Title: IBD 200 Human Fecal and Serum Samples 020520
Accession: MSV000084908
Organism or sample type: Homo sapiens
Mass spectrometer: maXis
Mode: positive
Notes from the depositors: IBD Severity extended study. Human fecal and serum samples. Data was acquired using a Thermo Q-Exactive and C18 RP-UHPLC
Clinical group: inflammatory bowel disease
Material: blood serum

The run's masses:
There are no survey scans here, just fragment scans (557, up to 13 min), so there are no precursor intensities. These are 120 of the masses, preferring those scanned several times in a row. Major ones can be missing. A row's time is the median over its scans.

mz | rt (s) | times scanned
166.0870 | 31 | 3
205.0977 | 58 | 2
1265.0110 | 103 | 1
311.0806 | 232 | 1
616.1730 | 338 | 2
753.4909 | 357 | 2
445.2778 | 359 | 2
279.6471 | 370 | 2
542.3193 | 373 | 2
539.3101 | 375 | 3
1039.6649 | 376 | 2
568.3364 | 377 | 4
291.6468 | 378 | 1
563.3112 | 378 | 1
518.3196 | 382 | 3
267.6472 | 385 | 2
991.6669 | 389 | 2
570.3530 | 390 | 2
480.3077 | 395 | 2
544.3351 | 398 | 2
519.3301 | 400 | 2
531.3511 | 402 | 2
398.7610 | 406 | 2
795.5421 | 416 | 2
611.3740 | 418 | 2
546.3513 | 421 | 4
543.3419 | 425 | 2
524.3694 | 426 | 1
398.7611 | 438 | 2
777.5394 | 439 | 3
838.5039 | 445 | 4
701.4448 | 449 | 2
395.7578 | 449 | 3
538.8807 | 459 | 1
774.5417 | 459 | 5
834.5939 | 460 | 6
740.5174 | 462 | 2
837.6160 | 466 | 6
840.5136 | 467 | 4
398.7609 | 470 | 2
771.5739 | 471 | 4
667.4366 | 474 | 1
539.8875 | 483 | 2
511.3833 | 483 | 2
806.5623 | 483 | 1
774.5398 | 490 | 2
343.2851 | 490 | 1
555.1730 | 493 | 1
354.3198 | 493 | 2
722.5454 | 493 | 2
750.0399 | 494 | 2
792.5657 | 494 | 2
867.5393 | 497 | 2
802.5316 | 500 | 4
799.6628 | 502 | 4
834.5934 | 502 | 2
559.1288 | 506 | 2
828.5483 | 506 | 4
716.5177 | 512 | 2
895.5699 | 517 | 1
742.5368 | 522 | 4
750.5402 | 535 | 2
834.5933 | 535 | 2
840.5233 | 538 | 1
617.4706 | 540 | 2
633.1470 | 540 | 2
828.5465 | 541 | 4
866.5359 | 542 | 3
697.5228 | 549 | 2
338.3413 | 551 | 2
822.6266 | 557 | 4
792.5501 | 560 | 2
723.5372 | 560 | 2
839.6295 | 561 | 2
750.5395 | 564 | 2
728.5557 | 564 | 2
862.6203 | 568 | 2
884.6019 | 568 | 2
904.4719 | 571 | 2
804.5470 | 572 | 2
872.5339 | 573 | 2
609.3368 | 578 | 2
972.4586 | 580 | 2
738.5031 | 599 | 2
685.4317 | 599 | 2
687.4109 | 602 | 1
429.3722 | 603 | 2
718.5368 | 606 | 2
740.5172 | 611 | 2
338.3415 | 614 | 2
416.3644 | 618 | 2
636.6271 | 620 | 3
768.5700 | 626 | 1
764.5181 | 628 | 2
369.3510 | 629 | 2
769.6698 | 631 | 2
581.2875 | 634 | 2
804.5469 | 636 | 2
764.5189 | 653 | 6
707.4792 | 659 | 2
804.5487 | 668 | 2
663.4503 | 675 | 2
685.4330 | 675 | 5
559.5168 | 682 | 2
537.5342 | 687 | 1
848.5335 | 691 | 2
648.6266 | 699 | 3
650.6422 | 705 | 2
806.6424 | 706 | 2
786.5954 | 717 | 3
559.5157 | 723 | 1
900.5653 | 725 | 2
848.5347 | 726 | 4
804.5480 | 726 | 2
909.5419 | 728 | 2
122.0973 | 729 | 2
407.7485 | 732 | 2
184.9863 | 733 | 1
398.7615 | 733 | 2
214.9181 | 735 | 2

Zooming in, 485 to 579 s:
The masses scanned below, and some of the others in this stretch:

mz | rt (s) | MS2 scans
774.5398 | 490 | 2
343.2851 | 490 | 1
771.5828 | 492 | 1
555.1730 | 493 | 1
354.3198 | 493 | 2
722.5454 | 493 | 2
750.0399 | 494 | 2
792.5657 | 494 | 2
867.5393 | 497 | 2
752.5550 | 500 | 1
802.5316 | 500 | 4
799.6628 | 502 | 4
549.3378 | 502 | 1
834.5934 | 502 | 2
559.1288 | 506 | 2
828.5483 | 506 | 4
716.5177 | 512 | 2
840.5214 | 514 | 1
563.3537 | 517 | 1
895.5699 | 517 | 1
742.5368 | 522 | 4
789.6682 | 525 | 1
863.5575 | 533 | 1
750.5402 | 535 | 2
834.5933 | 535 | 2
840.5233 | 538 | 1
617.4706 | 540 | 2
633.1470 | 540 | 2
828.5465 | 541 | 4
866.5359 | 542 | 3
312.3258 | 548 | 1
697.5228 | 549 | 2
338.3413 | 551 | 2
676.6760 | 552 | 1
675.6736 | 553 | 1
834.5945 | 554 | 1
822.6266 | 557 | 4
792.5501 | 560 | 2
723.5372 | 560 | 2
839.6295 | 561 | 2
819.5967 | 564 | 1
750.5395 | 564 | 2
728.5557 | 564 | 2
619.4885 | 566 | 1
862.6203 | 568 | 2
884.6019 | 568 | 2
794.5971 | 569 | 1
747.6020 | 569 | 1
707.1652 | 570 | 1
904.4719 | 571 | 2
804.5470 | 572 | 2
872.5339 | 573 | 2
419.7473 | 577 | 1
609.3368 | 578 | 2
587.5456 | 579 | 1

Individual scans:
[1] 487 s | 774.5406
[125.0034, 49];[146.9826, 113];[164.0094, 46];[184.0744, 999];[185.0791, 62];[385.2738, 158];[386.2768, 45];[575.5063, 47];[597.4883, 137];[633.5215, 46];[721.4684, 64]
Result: The ion is C45H77NO7P+. (p = 0.91).
Fragment ions: 575.5063 = C37H67O4+ loss of C8H10NO3P

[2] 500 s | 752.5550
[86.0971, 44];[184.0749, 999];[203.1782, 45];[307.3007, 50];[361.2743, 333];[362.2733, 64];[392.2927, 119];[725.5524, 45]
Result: The ion is C43H79NO7P+. (p = 0.98).
Fragment ions: 725.5524 = C42H78O7P+ loss of HCN | 392.2927 = C20H43NO4P+ | 362.2733 = C22H36NO3+ | 361.2743 = C23H37O3+ | 307.3007 = C21H39O+ | 86.0971 = C5H12N+

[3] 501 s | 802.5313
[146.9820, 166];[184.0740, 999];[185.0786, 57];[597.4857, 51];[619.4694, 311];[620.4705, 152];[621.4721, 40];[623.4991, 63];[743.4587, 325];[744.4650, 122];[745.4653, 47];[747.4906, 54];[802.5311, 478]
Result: The ion is C44H78NNaO8P+. (p = 0.94).
Fragment ions: 146.9820 = C2H5NaO4P+

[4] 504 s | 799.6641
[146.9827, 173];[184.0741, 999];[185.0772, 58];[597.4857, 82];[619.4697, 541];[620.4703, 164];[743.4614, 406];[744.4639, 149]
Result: Lipid SM 41:2;O2 (C46H91N2O6P, [M+H]+); chains and positions are not fixed. Much of the strong signal is not assigned to this ion.

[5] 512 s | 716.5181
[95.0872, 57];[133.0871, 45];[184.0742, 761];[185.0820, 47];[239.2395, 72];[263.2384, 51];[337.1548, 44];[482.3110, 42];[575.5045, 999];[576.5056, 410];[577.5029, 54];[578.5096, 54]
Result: The ion is C39H75NO8P+. (p = 1.00).
Fragment ions: 577.5029 = C33H70O5P+ loss of C6H5NO3 | 263.2384 = C18H31O+ | 239.2395 = C16H31O+ | 185.0820 = C9H13O4+ | 95.0872 = C7H11+

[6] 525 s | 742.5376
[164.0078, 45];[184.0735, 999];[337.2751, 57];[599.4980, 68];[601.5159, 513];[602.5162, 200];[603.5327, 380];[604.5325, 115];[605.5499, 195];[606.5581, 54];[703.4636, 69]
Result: The ion is C41H77NO8P+. (p = 0.99). Likely class: Glycerophospholipids.
Fragment ions: 337.2751 = C21H37O3+

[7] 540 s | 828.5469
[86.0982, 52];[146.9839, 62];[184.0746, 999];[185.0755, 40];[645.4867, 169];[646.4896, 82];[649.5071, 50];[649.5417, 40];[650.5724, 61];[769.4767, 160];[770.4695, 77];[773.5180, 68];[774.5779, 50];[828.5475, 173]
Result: Tentative composition C46H80NNaO8P+. (p = 0.88). Likely class: Glycerophospholipids. This scan alone may not settle the call.
Fragment ions: 146.9839 = C2H5NaO4P+ | 86.0982 = C5H12N+

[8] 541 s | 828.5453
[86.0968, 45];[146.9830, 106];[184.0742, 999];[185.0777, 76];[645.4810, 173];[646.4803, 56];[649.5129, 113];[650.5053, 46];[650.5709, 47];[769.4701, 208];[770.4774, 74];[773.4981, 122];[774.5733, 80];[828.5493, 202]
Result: The ion is C46H80NNaO8P+. This scan alone may not settle the call. (p = 0.96).
Fragment ions: 828.5493 = C46H80NNaO8P+ (precursor) | 770.4774 = C42H70NNaO8P+ loss of C4H10 | 146.9830 = C2H5NaO4P+ | 86.0968 = C5H12N+

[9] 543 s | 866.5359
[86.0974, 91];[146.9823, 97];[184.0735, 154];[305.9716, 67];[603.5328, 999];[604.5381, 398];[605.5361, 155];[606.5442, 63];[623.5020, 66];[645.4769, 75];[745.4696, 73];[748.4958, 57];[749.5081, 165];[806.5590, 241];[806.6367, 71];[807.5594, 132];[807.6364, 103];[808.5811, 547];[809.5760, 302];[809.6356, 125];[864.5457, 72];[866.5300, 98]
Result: Fragments with one fitting formula: 86.0974 C5H12N+.

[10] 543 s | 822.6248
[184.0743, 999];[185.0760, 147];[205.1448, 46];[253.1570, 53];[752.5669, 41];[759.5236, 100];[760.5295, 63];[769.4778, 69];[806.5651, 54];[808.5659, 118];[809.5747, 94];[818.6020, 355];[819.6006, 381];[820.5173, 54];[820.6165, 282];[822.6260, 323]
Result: Tentatively the lipid PC 36:0;O2 (C44H88NO10P, [M+H]+).

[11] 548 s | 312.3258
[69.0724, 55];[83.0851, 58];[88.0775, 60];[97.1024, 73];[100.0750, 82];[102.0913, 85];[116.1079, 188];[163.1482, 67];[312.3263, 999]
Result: Likely formula C20H41NO ([M+H]+, ion C20H42NO+). (p = 0.95). Likely class: Fatty Acyls.
Fragment ions: 312.3263 = C20H42NO+ (precursor) | 163.1482 = C12H19+ | 116.1079 = C6H14NO+ loss of C14H28 | 102.0913 = C5H12NO+ | 97.1024 = C7H13+ | 88.0775 = C4H10NO+ | 83.0851 = C6H11+
Ranked candidates for C20H41NO [M+H]+: Icosanamide, CCCCCCCCCCCCCCCCCCCC(N)=O, p=0.36 | N,N-dimethyloctadecanamide, CCCCCCCCCCCCCCCCCC(=O)N(C)C, p=0.05 | none of these, p=0.59

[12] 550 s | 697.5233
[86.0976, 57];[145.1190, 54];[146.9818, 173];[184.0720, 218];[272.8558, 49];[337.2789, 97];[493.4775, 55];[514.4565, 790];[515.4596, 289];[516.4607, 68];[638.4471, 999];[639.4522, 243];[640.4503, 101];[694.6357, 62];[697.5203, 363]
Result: The ion is C37H75N2NaO6P+.

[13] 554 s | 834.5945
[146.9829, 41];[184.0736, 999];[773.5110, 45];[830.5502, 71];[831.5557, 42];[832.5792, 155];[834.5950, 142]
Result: Probably PC 40:6, C48H84NO8P, as [M+H]+. (p = 0.80)

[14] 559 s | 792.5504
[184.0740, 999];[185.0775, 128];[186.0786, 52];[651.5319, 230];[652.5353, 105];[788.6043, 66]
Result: Tentative composition C45H79NO8P+. (p = 0.86) Likely class: Glycerophospholipids. This scan alone may not settle the call.

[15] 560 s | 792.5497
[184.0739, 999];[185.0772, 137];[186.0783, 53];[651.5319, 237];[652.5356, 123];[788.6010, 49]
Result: Tentative composition C45H79NO8P+. This scan alone may not settle the call. (p = 0.87)

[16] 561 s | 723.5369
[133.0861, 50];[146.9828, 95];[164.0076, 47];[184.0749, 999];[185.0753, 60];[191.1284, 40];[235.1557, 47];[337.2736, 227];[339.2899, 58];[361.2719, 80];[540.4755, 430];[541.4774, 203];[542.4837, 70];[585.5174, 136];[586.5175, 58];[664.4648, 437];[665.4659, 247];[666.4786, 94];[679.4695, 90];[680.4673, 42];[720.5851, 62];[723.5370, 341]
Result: Tentative composition C39H77N2NaO6P+. This scan alone may not settle the call. (p = 0.78).
Fragment ions: 665.4659 = C35H67N2NaO6P+ loss of C4H10

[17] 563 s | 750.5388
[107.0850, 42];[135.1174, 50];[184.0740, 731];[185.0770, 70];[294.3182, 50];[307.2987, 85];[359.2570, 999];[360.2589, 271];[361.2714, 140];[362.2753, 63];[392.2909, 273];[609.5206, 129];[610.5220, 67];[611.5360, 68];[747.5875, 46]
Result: The ion is C41H78NNaO7P+. (p = 0.98). Likely class: Glycerophospholipids. Another ion of the same compound would help confirm this.
Fragment ions: 359.2570 = C21H36NaO3+ | 307.2987 = C19H40NaO+ | 294.3182 = C20H40N+ | 135.1174 = C10H15+

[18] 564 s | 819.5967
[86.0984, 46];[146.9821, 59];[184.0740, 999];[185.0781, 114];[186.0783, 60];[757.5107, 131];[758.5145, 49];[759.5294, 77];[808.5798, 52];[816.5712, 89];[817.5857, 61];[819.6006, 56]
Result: Tentative composition C47H84N2O7P+. (p = 0.59).
Fragment ions: 819.6006 = C47H84N2O7P+ (precursor) | 86.0984 = C5H12N+

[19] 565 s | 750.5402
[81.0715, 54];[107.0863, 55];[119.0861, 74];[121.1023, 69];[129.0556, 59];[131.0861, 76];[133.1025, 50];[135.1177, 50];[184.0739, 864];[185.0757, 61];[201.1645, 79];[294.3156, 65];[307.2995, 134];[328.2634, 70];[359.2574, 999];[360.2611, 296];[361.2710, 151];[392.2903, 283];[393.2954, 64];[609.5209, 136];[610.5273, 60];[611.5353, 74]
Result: The ion is C43H77NO7P+. (p = 0.99). Likely class: Glycerophospholipids.
Fragment ions: 294.3156 = C20H40N+ | 201.1645 = C15H21+ | 135.1177 = C10H15+ | 133.1025 = C10H13+ | 131.0861 = C10H11+ | 129.0556 = C6H9O3+ | 121.1023 = C9H13+ | 119.0861 = C9H11+ | 107.0863 = C8H11+ | 81.0715 = C6H9+

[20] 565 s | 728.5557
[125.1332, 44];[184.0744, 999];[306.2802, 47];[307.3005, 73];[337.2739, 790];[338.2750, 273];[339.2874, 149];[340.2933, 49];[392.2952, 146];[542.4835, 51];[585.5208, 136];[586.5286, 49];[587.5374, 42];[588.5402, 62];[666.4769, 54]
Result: The ion is C41H79NO7P+. (p = 1.00).
Fragment ions: 588.5402 = C38H70NO3+ loss of C3H9O4P | 337.2739 = C21H37O3+ | 307.3005 = C21H39O+ | 306.2802 = C20H36NO+ | 125.1332 = C9H17+

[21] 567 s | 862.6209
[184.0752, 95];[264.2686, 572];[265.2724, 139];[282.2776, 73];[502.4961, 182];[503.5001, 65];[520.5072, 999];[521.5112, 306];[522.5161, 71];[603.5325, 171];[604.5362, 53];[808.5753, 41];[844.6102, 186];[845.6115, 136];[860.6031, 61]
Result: The ion is C46H88NO13+. This scan alone may not settle the call.

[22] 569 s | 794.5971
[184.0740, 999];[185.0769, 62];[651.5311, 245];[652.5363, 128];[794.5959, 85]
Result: Tentatively the lipid PC O-38:5 (C46H84NO7P, [M+H]+). This scan alone may not settle the call. (p = 0.56).
Fragment ions: 652.5363 = C35H75NO7P+ loss of C11H10

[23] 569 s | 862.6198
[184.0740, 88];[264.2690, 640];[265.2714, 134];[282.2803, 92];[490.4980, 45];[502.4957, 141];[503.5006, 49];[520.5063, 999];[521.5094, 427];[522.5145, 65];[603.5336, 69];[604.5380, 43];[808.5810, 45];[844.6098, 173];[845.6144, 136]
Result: The ion is C46H88NO13+. This scan alone may not settle the call.

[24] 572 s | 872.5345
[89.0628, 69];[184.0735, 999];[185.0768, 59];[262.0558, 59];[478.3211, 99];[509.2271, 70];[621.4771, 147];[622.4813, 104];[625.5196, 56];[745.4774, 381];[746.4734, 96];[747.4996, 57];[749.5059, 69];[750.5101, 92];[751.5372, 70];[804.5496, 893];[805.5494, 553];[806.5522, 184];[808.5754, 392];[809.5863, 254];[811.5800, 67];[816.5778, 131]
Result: Tentative composition C47H80NNaO10P+. Another ion of the same compound would help confirm this.

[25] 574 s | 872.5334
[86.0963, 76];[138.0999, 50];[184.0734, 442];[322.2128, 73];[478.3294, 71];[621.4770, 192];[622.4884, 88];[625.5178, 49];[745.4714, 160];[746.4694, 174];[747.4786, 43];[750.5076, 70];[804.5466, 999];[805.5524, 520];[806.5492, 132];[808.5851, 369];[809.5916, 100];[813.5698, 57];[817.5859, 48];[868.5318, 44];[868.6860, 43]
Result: Tentative composition C47H80NNaO10P+. Another ion of the same compound would help confirm this.

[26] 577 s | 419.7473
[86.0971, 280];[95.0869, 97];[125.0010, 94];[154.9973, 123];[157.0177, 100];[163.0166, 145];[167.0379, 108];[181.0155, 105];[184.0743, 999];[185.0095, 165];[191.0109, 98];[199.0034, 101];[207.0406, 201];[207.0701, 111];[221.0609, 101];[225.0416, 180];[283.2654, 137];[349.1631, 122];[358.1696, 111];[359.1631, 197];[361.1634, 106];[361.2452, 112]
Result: Fragments with one fitting formula: 95.0869 C7H11+, 86.0971 C5H12N+.

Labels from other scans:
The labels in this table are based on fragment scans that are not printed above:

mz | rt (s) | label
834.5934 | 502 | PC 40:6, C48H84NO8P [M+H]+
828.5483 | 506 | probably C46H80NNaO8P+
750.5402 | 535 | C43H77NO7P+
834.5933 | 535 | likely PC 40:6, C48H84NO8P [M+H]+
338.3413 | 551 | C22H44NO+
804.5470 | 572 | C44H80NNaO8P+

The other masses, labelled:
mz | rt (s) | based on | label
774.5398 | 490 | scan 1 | C45H77NO7P+
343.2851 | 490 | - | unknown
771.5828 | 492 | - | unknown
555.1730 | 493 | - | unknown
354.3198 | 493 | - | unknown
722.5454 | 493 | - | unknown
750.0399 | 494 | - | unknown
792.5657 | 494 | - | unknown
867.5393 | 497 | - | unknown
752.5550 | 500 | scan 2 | C43H79NO7P+
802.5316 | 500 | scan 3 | C44H78NNaO8P+
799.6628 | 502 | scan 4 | likely SM 41:2;O2, C46H91N2O6P [M+H]+ (the spectrum may be mixed)
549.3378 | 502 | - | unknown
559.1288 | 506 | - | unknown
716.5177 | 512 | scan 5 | C39H75NO8P+
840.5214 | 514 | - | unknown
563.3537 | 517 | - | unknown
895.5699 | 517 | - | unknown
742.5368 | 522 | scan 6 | C41H77NO8P+
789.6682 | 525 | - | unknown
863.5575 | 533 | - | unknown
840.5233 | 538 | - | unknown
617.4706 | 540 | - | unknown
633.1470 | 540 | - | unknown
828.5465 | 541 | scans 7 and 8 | tentatively C46H80NNaO8P+
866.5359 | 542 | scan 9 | unknown
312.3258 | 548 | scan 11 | probably C20H41NO [M+H]+
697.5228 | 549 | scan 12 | probably C37H75N2NaO6P+
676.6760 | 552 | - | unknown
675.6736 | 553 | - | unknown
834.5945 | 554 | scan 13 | likely PC 40:6, C48H84NO8P [M+H]+
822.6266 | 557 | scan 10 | tentatively PC 36:0;O2, C44H88NO10P [M+H]+
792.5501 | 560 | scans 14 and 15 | tentatively C45H79NO8P+
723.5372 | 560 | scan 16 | tentatively C39H77N2NaO6P+
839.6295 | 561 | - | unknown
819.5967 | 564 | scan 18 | tentatively C47H84N2O7P+
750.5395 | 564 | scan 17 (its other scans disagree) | probably C41H78NNaO7P+
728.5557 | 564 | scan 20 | C41H79NO7P+
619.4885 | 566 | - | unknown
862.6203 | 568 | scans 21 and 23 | probably C46H88NO13+
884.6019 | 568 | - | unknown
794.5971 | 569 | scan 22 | tentatively PC O-38:5, C46H84NO7P [M+H]+
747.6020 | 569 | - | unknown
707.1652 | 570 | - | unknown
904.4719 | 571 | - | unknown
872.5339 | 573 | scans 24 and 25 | tentatively C47H80NNaO10P+
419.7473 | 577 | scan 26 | unknown
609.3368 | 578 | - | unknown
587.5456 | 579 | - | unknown